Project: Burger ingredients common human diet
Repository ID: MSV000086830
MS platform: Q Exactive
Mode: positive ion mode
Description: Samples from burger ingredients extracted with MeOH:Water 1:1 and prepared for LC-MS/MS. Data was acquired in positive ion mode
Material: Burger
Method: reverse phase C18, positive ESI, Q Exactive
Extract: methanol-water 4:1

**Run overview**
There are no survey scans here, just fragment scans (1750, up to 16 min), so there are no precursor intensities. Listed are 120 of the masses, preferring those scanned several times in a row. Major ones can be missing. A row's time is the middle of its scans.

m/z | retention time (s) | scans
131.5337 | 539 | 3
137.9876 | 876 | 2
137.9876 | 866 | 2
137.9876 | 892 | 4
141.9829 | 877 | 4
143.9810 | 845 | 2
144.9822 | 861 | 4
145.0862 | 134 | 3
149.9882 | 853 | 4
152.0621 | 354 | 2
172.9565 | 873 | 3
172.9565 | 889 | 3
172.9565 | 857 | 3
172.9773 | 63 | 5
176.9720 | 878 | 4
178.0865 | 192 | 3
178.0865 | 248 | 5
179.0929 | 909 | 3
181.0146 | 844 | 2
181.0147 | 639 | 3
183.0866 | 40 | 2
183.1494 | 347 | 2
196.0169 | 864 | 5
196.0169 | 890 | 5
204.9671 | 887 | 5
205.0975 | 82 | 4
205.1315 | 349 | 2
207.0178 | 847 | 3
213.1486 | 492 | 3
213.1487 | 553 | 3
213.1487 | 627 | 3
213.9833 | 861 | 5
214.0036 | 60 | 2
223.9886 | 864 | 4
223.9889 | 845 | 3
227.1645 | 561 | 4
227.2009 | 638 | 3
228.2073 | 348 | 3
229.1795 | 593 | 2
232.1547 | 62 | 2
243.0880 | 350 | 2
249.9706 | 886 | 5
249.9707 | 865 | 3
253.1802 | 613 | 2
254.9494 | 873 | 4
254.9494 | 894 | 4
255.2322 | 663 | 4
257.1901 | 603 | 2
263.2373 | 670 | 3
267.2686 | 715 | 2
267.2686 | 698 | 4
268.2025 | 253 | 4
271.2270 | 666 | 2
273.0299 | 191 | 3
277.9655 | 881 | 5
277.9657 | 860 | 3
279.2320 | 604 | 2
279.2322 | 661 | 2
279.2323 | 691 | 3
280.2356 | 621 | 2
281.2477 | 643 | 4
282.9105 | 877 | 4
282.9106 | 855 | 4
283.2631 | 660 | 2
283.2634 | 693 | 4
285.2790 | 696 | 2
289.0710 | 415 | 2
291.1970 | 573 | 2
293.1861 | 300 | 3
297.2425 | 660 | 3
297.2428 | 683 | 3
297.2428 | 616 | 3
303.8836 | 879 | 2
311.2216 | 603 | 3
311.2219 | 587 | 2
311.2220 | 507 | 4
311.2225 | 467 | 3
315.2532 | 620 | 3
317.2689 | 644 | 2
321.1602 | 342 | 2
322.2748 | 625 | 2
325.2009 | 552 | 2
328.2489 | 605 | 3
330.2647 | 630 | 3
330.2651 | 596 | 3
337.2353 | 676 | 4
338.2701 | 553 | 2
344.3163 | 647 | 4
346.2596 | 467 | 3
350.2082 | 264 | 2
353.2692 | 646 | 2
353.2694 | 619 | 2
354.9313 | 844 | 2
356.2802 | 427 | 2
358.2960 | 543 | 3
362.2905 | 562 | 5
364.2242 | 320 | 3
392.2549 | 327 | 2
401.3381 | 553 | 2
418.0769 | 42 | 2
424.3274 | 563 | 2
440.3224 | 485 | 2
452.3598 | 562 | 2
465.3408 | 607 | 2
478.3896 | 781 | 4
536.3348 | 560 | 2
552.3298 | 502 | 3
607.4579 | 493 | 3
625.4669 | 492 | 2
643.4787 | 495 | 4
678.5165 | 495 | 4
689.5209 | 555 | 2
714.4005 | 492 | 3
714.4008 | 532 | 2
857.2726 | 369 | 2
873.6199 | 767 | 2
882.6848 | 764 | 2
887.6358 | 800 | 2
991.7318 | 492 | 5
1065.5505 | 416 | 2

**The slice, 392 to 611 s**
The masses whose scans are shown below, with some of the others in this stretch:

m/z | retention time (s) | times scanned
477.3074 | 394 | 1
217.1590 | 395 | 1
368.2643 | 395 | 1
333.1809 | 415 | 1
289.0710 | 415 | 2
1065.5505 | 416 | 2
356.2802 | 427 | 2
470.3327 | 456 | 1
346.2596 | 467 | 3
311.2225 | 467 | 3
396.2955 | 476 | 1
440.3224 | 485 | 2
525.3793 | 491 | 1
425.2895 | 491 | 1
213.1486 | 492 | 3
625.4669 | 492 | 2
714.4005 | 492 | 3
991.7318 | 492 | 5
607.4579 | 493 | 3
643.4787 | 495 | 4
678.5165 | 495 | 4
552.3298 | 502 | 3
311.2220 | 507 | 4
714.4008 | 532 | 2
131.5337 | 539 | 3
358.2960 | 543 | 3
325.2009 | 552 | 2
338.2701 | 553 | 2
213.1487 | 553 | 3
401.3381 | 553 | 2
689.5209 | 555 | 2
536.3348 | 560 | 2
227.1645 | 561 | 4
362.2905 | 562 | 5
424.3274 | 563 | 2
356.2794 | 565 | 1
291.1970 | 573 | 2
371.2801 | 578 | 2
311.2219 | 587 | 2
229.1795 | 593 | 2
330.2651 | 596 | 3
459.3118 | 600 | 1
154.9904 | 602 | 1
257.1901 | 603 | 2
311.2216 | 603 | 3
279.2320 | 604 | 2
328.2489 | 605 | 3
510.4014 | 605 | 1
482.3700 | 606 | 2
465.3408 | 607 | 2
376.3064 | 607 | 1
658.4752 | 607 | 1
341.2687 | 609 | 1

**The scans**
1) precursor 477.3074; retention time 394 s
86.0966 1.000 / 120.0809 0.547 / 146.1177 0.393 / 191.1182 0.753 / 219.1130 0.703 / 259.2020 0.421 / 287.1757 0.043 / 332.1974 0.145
Ion C25H41N4O5+, likely [M+H]+ of C25H40N4O5; structure open. Confidence 0.98. Likely class: Polypeptides.
Structure candidates for C25H40N4O5 [M+H]+, most likely first: COC(=O)C(CC(C)C)NC(=O)C(CC(C)C)NC(=O)C(Cc1ccccc1)NC(=O)C(C)N (in silico) (0.20); none of these (0.80)
Peak formulas, by exact mass: 86.0966: C5H12N+; 120.0809: C8H10N+; 146.1177: C7H16NO2+; 191.1182: C11H15N2O+; 219.1130: C12H15N2O2+; 259.2020: C13H27N2O3+; 287.1757: C17H23N2O2+; 332.1974: C18H26N3O3+

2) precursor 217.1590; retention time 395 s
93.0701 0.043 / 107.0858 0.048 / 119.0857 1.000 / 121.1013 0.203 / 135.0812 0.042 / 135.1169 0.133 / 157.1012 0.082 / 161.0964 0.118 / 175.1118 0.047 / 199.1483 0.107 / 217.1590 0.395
Ion formula C15H21O+; adduct and structure open. Confidence 1.00. Likely class: Prenol lipids.
Peak formulas, by exact mass: 93.0701: C7H9+; 107.0858: C8H11+; 119.0857: C9H11+ (loss of C6H10O); 121.1013: C9H13+ (loss of C6H8O); 135.0812: C9H11O+ (loss of C6H10); 135.1169: C10H15+ (loss of C5H6O); 157.1012: C12H13+ (loss of C3H8O); 161.0964: C11H13O+ (loss of C4H8); 175.1118: C12H15O+ (loss of C3H6); 199.1483: C15H19+ (loss of H2O); 217.1590: C15H21O+ (precursor)

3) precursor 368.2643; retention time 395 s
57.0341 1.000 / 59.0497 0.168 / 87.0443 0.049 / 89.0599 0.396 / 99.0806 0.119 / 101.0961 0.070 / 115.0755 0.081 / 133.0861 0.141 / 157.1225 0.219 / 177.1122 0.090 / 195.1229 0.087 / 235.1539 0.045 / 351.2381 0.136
Ion C17H38NO7+, likely [M+NH4]+ of C17H34O7; structure open. Confidence 0.96. Likely class: Organooxygen compounds.
Structure candidates for C17H34O7 [M+NH4]+, most likely first: C=CCOCC(C)OCC(C)OCCOCCOCCOCCO (in silico) (0.18); none of these (0.82)
Peak formulas, by exact mass: 57.0341: C3H5O+; 59.0497: C3H7O+; 87.0443: C4H7O2+; 89.0599: C4H9O2+; 99.0806: C6H11O+; 101.0961: C6H13O+; 115.0755: C6H11O2+; 133.0861: C6H13O3+; 157.1225: C9H17O2+; 177.1122: C8H17O4+; 195.1229: C8H19O5+; 235.1539: C11H23O5+; 351.2381: C17H35O7+ (loss of NH3)

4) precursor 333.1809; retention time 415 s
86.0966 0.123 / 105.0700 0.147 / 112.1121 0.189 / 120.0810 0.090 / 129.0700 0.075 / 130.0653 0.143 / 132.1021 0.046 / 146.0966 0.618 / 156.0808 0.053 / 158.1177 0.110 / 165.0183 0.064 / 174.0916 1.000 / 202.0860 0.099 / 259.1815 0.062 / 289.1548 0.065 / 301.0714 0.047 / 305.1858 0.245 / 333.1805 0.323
Tentative composition C18H25N2O4+. Another ion of the same compound would help confirm this. Confidence 0.72.
Peak formulas, by exact mass: 86.0966: C5H12N+; 105.0700: C8H9+; 112.1121: C7H14N+; 120.0810: C8H10N+; 129.0700: C10H9+; 130.0653: C9H8N+; 132.1021: C6H14NO2+; 146.0966: C10H12N+; 156.0808: C11H10N+; 158.1177: C8H16NO2+; 165.0183: C8H5O4+; 174.0916: C11H12NO+; 202.0860: C12H12NO2+; 259.1815: C16H23N2O+ (loss of C2H2O3); 289.1548: C16H21N2O3+ (loss of C2H4O); 305.1858: C17H25N2O3+ (loss of CO); 333.1805: C18H25N2O4+ (precursor)

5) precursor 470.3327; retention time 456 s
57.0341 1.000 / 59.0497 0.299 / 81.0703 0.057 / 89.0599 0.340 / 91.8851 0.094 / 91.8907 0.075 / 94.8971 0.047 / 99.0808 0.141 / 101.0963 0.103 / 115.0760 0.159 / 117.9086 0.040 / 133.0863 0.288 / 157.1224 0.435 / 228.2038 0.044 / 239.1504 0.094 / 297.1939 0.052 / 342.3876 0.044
Ion C22H48NO9+, likely [M+NH4]+ of C22H44O9; structure open. Confidence 0.95. Likely class: Organooxygen compounds.
Structure candidates for C22H44O9 [M+NH4]+, most likely first: C=CCOCC(C)OCC(C)OCC(C)OCCOCCOCCOCCOCCO (in silico) (0.20); none of these (0.80)
Peak formulas, by exact mass: 57.0341: C3H5O+; 59.0497: C3H7O+; 81.0703: C6H9+; 89.0599: C4H9O2+; 99.0808: C6H11O+; 101.0963: C6H13O+; 115.0760: C6H11O2+; 133.0863: C6H13O3+; 157.1224: C9H17O2+

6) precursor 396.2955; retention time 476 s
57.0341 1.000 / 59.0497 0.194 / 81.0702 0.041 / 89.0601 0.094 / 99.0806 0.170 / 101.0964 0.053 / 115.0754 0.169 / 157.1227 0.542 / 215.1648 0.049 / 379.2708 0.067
Ion C19H42NO7+, likely [M+NH4]+ of C19H38O7; structure open. Confidence 0.98. Likely class: Organooxygen compounds.
Structure candidates for C19H38O7 [M+NH4]+, most likely first: C=CCOCC(C)OCC(C)OCC(C)OCC(C)OCCOCCO (in silico) (0.11); C=CCOCC(C)OCC(C)OCC(C)OCC(C)OCC(O)COC (in silico) (0.08); none of these (0.81)
Peak formulas, by exact mass: 57.0341: C3H5O+; 59.0497: C3H7O+; 81.0702: C6H9+; 89.0601: C4H9O2+; 99.0806: C6H11O+; 101.0964: C6H13O+; 115.0754: C6H11O2+; 157.1227: C9H17O2+; 215.1648: C12H23O3+; 379.2708: C19H39O7+ (loss of NH3)

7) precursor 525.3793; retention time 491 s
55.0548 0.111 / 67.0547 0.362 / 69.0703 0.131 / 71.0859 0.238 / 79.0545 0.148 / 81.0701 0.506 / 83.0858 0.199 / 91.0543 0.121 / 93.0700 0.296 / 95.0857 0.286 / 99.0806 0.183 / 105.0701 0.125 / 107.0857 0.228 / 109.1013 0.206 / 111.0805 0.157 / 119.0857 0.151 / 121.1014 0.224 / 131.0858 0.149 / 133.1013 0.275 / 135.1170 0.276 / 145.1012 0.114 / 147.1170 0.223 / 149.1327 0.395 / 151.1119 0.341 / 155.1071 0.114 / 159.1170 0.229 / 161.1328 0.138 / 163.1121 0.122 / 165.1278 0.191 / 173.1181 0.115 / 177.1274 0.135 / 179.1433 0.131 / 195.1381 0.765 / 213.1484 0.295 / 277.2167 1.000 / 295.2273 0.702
Ion formula C30H53O7+; adduct and structure open. Another ion of the same compound would help confirm this. Confidence 0.94.
Peak formulas, by exact mass: 55.0548: C4H7+; 67.0547: C5H7+; 69.0703: C5H9+; 71.0859: C5H11+; 79.0545: C6H7+; 81.0701: C6H9+; 83.0858: C6H11+; 91.0543: C7H7+; 93.0700: C7H9+; 95.0857: C7H11+; 99.0806: C6H11O+; 105.0701: C8H9+; 107.0857: C8H11+; 109.1013: C8H13+; 111.0805: C7H11O+; 119.0857: C9H11+; 121.1014: C9H13+; 131.0858: C10H11+; 133.1013: C10H13+; 135.1170: C10H15+; 145.1012: C11H13+; 147.1170: C11H15+; 149.1327: C11H17+; 151.1119: C10H15O+; 155.1071: C9H15O2+; 159.1170: C12H15+; 161.1328: C12H17+; 163.1121: C11H15O+; 165.1278: C11H17O+; 173.1181: C9H17O3+; 177.1274: C12H17O+; 179.1433: C12H19O+; 195.1381: C12H19O2+; 213.1484: C12H21O3+; 277.2167: C18H29O2+; 295.2273: C18H31O3+

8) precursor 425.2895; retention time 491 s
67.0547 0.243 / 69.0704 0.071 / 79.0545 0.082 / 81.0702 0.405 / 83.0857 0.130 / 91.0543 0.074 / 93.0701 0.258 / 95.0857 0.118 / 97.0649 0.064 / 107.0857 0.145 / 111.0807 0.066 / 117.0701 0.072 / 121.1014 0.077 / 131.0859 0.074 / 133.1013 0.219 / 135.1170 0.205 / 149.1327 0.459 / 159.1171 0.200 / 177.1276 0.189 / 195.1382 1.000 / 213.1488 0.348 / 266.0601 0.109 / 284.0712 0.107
Ion formula C24H41O6+; adduct and structure open. Confidence 0.97.
Peak formulas, by exact mass: 67.0547: C5H7+; 69.0704: C5H9+; 79.0545: C6H7+; 81.0702: C6H9+; 83.0857: C6H11+; 91.0543: C7H7+; 93.0701: C7H9+; 95.0857: C7H11+; 97.0649: C6H9O+; 107.0857: C8H11+; 111.0807: C7H11O+; 117.0701: C9H9+; 121.1014: C9H13+; 131.0859: C10H11+; 133.1013: C10H13+; 135.1170: C10H15+; 149.1327: C11H17+; 159.1171: C12H15+; 177.1276: C12H17O+; 195.1382: C12H19O2+; 213.1488: C12H21O3+

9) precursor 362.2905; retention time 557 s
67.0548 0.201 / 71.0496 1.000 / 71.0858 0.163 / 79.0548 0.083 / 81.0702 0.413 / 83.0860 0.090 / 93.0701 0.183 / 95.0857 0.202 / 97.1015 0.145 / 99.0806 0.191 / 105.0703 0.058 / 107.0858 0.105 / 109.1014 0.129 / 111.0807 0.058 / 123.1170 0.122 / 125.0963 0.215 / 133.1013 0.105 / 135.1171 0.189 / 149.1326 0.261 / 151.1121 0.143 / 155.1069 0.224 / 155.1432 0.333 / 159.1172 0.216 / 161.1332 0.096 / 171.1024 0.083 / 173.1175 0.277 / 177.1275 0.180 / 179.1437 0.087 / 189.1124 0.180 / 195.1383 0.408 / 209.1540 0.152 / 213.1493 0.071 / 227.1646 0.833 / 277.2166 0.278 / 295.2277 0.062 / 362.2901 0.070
Ion C19H40NO5+, likely [M+NH4]+ of C19H36O5; structure open. Confidence 0.96. Likely class: Fatty Acyls.
Peak formulas, by exact mass: 67.0548: C5H7+; 71.0496: C4H7O+; 71.0858: C5H11+; 79.0548: C6H7+; 81.0702: C6H9+; 83.0860: C6H11+; 93.0701: C7H9+; 95.0857: C7H11+; 97.1015: C7H13+; 99.0806: C6H11O+; 105.0703: C8H9+; 107.0858: C8H11+; 109.1014: C8H13+; 111.0807: C7H11O+; 123.1170: C9H15+; 125.0963: C8H13O+; 133.1013: C10H13+; 135.1171: C10H15+; 149.1326: C11H17+; 151.1121: C10H15O+; 155.1069: C9H15O2+; 155.1432: C10H19O+; 159.1172: C12H15+; 161.1332: C12H17+; 171.1024: C9H15O3+; 173.1175: C9H17O3+; 177.1275: C12H17O+; 179.1437: C12H19O+; 189.1124: C9H17O4+; 195.1383: C12H19O2+; 277.2166: C18H29O2+; 295.2277: C18H31O3+; 362.2901: C19H40NO5+ (precursor)

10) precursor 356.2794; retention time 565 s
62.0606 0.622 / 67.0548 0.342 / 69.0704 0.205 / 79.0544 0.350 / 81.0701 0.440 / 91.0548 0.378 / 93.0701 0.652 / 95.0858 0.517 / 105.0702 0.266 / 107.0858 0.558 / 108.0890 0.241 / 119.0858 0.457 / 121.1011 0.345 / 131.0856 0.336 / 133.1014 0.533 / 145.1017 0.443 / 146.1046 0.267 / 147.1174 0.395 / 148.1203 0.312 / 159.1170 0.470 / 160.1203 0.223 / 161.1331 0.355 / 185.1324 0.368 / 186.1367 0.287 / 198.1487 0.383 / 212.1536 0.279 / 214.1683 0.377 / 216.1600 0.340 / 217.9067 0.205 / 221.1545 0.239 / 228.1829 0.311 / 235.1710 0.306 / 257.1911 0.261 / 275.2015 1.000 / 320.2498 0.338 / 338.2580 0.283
Tentative composition C20H38NO4+. This scan alone may not settle the call. Confidence 0.78.
Peak formulas, by exact mass: 62.0606: C2H8NO+; 67.0548: C5H7+; 69.0704: C5H9+; 79.0544: C6H7+; 81.0701: C6H9+; 91.0548: C7H7+; 93.0701: C7H9+; 95.0858: C7H11+; 105.0702: C8H9+; 107.0858: C8H11+; 119.0858: C9H11+; 121.1011: C9H13+; 131.0856: C10H11+; 133.1014: C10H13+; 145.1017: C11H13+; 147.1174: C11H15+; 159.1170: C12H15+; 161.1331: C12H17+; 185.1324: C14H17+; 198.1487: C11H20NO2+; 216.1600: C11H22NO3+; 257.1911: C18H25O+; 275.2015: C18H27O2+

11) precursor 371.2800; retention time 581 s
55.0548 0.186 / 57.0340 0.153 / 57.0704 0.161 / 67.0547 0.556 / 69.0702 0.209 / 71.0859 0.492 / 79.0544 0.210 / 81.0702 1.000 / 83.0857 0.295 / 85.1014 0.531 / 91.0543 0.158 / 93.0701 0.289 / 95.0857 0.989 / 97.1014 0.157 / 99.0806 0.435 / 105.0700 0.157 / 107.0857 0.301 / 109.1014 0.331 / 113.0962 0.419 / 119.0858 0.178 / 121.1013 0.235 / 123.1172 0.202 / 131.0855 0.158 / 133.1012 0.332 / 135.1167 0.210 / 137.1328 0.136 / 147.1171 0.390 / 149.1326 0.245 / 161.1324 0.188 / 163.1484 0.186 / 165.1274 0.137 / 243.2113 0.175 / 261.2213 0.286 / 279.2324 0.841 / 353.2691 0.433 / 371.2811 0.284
Ion formula C21H39O5+; adduct and structure open. Confidence 0.99.
Peak formulas, by exact mass: 55.0548: C4H7+; 57.0340: C3H5O+; 57.0704: C4H9+; 67.0547: C5H7+; 69.0702: C5H9+; 71.0859: C5H11+; 79.0544: C6H7+; 81.0702: C6H9+; 83.0857: C6H11+; 85.1014: C6H13+; 91.0543: C7H7+; 93.0701: C7H9+; 95.0857: C7H11+; 97.1014: C7H13+; 99.0806: C6H11O+; 105.0700: C8H9+; 107.0857: C8H11+; 109.1014: C8H13+; 113.0962: C7H13O+; 119.0858: C9H11+; 121.1013: C9H13+; 123.1172: C9H15+; 131.0855: C10H11+; 133.1012: C10H13+; 135.1167: C10H15+; 137.1328: C10H17+; 147.1171: C11H15+; 149.1326: C11H17+; 161.1324: C12H17+; 163.1484: C12H19+; 165.1274: C11H17O+; 243.2113: C18H27+; 261.2213: C18H29O+; 279.2324: C18H31O2+ (loss of C3H8O3); 353.2691: C21H37O4+ (loss of H2O); 371.2811: C21H39O5+ (precursor)

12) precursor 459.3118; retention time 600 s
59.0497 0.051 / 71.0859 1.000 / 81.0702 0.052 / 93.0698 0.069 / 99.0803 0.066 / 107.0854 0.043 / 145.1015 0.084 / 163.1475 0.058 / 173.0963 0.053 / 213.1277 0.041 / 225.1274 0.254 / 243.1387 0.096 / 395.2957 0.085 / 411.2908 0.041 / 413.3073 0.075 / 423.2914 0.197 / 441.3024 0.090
Ion formula C28H43O5+; adduct and structure open. Confidence 0.99.
Peak formulas, by exact mass: 59.0497: C3H7O+; 71.0859: C5H11+; 81.0702: C6H9+; 93.0698: C7H9+; 99.0803: C6H11O+; 107.0854: C8H11+; 145.1015: C11H13+; 163.1475: C12H19+; 173.0963: C12H13O+; 213.1277: C15H17O+; 225.1274: C16H17O+; 243.1387: C16H19O2+; 395.2957: C27H39O2+ (loss of CH2O2 + H2O); 411.2908: C27H39O3+ (loss of CH4O2); 423.2914: C28H39O3+ (loss of 2 H2O)

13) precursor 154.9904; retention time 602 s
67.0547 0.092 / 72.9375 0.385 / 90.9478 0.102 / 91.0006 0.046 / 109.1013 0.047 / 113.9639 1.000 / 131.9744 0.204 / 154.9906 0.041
Likely inorganic or metal-containing ion. Confidence 0.80.

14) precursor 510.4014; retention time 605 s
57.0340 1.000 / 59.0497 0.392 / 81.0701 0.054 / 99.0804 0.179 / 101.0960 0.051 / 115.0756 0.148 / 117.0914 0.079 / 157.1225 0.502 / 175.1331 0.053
Ion C26H56NO8+, likely [M+NH4]+ of C26H52O8; structure open. Confidence 0.73. Likely class: Organooxygen compounds.
Structure candidates for C26H52O8 [M+NH4]+, most likely first: C=CCOCC(C)OCC(C)OCC(C)OCC(C)OCC(C)OCC(C)OCC(C)OCC (in silico) (0.08); C=CCOC(C)COC(C)COC(C)COC(C)COC(C)COC(C)COC(C)COCC (in silico) (0.04); none of these (0.88)
Peak formulas, by exact mass: 57.0340: C3H5O+; 59.0497: C3H7O+; 81.0701: C6H9+; 99.0804: C6H11O+; 101.0960: C6H13O+; 115.0756: C6H11O2+; 117.0914: C6H13O2+; 157.1225: C9H17O2+; 175.1331: C9H19O3+

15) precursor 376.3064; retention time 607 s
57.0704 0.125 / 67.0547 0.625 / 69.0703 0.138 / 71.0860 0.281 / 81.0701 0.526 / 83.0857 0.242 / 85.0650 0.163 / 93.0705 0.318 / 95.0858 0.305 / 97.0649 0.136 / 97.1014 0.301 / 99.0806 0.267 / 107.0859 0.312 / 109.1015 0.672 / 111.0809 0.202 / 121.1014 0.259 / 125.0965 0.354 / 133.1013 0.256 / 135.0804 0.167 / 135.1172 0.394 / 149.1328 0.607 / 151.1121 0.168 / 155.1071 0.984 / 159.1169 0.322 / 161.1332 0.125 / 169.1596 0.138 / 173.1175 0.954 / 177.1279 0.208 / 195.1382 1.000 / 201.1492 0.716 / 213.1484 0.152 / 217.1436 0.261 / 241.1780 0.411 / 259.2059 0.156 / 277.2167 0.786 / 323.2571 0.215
Tentative composition C20H42NO5+. Confidence 0.54.
Peak formulas, by exact mass: 57.0704: C4H9+; 67.0547: C5H7+; 69.0703: C5H9+; 71.0860: C5H11+; 81.0701: C6H9+; 83.0857: C6H11+; 85.0650: C5H9O+; 93.0705: C7H9+; 95.0858: C7H11+; 97.0649: C6H9O+; 97.1014: C7H13+; 99.0806: C6H11O+; 107.0859: C8H11+; 109.1015: C8H13+; 111.0809: C7H11O+; 121.1014: C9H13+; 125.0965: C8H13O+; 133.1013: C10H13+; 135.0804: C9H11O+; 135.1172: C10H15+; 149.1328: C11H17+; 151.1121: C10H15O+; 155.1071: C9H15O2+; 159.1169: C12H15+; 161.1332: C12H17+; 169.1596: C11H21O+; 173.1175: C9H17O3+; 177.1279: C12H17O+; 195.1382: C12H19O2+; 201.1492: C11H21O3+; 217.1436: C11H21O4+; 259.2059: C18H27O+; 277.2167: C18H29O2+

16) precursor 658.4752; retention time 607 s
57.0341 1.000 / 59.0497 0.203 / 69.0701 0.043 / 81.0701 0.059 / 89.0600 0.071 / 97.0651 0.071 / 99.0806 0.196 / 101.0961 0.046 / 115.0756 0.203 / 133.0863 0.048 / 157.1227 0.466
Ion C32H68NO12+, likely [M+NH4]+ of C32H64O12; structure open. Confidence 0.85. Likely class: Organooxygen compounds.
Peak formulas, by exact mass: 57.0341: C3H5O+; 59.0497: C3H7O+; 69.0701: C5H9+; 81.0701: C6H9+; 89.0600: C4H9O2+; 97.0651: C6H9O+; 99.0806: C6H11O+; 101.0961: C6H13O+; 115.0756: C6H11O2+; 133.0863: C6H13O3+; 157.1227: C9H17O2+

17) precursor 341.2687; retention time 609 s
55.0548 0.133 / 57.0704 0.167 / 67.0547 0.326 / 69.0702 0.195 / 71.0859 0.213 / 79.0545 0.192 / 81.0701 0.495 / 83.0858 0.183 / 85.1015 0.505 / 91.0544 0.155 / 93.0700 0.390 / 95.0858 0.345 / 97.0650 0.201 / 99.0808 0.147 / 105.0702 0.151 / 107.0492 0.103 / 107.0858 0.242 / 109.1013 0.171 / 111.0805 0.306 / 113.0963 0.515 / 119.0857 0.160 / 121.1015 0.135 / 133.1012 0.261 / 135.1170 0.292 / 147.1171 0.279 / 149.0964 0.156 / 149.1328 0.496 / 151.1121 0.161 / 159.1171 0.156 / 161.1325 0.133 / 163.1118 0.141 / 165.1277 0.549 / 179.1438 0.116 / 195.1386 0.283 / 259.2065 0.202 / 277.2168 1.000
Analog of Sterebin A (CC(=O)C=CC1C(C)(O)C(O)C(O)C2C(C)(C)CCCC21C); mass difference +30.0470, +C2H6. That gives C20H36O4 ([M+H]+). The formula is firmer than the structure.
Peak formulas, by exact mass: 55.0548: C4H7+; 57.0704: C4H9+; 67.0547: C5H7+; 69.0702: C5H9+; 71.0859: C5H11+; 79.0545: C6H7+; 81.0701: C6H9+; 83.0858: C6H11+; 85.1015: C6H13+; 91.0544: C7H7+; 93.0700: C7H9+; 95.0858: C7H11+; 97.0650: C6H9O+; 99.0808: C6H11O+; 105.0702: C8H9+; 107.0492: C7H7O+; 107.0858: C8H11+; 109.1013: C8H13+; 111.0805: C7H11O+; 113.0963: C7H13O+; 119.0857: C9H11+; 121.1015: C9H13+; 133.1012: C10H13+; 135.1170: C10H15+; 147.1171: C11H15+; 149.0964: C10H13O+; 149.1328: C11H17+; 151.1121: C10H15O+; 159.1171: C12H15+; 161.1325: C12H17+; 165.1277: C11H17O+; 179.1438: C12H19O+

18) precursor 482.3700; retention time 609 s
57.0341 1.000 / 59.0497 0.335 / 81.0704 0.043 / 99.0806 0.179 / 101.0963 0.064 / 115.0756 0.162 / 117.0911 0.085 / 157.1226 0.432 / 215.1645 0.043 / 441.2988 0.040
Ion C24H52NO8+, likely [M+NH4]+ of C24H48O8; structure open. Confidence 0.88. Likely class: Organooxygen compounds.
Structure candidates for C24H48O8 [M+NH4]+, most likely first: C=CCOCC(C)OCC(C)OCC(C)OCC(C)OCC(C)OCC(C)OCC(C)O (in silico) (0.22); none of these (0.78)
Peak formulas, by exact mass: 57.0341: C3H5O+; 59.0497: C3H7O+; 81.0704: C6H9+; 99.0806: C6H11O+; 101.0963: C6H13O+; 115.0756: C6H11O2+; 117.0911: C6H13O2+; 157.1226: C9H17O2+; 215.1645: C12H23O3+

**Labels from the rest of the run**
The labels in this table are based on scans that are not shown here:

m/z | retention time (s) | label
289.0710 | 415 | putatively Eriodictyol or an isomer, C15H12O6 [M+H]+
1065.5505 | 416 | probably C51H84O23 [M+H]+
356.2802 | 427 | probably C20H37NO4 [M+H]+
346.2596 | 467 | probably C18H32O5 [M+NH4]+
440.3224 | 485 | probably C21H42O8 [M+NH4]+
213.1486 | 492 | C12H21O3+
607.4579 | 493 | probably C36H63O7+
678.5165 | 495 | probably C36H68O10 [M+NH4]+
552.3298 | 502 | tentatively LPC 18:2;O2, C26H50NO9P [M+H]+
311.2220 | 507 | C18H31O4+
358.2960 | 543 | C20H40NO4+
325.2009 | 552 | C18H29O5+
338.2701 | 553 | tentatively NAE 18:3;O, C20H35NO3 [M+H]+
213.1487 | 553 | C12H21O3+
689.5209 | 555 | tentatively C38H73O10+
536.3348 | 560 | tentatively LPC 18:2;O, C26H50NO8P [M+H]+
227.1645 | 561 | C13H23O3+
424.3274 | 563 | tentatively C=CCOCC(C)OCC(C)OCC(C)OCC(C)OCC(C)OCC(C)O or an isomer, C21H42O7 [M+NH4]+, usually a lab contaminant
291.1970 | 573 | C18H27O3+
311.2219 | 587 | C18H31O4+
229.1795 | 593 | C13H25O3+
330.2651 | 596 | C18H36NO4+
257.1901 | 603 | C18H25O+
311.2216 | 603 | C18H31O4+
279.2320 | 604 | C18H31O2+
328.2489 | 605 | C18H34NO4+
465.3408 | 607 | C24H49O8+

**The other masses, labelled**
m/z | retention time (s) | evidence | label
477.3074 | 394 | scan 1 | probably C25H40N4O5 [M+H]+
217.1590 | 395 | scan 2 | C15H21O+
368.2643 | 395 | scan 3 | probably C17H34O7 [M+NH4]+
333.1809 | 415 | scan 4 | tentatively C18H25N2O4+
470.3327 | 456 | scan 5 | probably C22H44O9 [M+NH4]+
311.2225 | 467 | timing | probably [M+H-H2O]+ of the molecule that gives 346.2596 (C18H32O5)
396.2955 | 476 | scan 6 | probably C19H38O7 [M+NH4]+
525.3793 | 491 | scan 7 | probably C30H53O7+
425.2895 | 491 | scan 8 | C24H41O6+
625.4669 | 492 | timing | probably [M+H-2H2O]+ of the molecule that gives 678.5165 (C36H68O10)
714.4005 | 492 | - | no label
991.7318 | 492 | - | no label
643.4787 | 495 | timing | probably [M+H-H2O]+ of the molecule that gives 678.5165 (C36H68O10)
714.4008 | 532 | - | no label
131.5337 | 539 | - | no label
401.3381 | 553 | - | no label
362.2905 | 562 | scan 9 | probably C19H36O5 [M+NH4]+
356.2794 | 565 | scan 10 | tentatively C20H38NO4+
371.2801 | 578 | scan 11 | C21H39O5+
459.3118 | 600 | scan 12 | C28H43O5+
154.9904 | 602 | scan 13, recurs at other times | probably an inorganic or metal-containing ion (perhaps background, or a peak's tail)
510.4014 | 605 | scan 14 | probably C26H52O8 [M+NH4]+
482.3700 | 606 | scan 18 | probably C24H48O8 [M+NH4]+, in a PEG-type series, so probably a contaminant
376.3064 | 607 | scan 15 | tentatively C20H42NO5+
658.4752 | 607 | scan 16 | probably C32H64O12 [M+NH4]+, in a PEG-type series, so probably a contaminant
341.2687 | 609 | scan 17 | probably C20H36O4 [M+H]+

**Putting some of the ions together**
- At 467 s, 2 masses probably come from one molecule, C18H32O5: 346.2596 [M+NH4]+ and 311.2225 [M+H-H2O]+.
- At 495 s, 3 masses probably come from one molecule, C36H68O10: 678.5165 [M+NH4]+, 643.4787 [M+H-H2O]+ and 625.4669 [M+H-2H2O]+.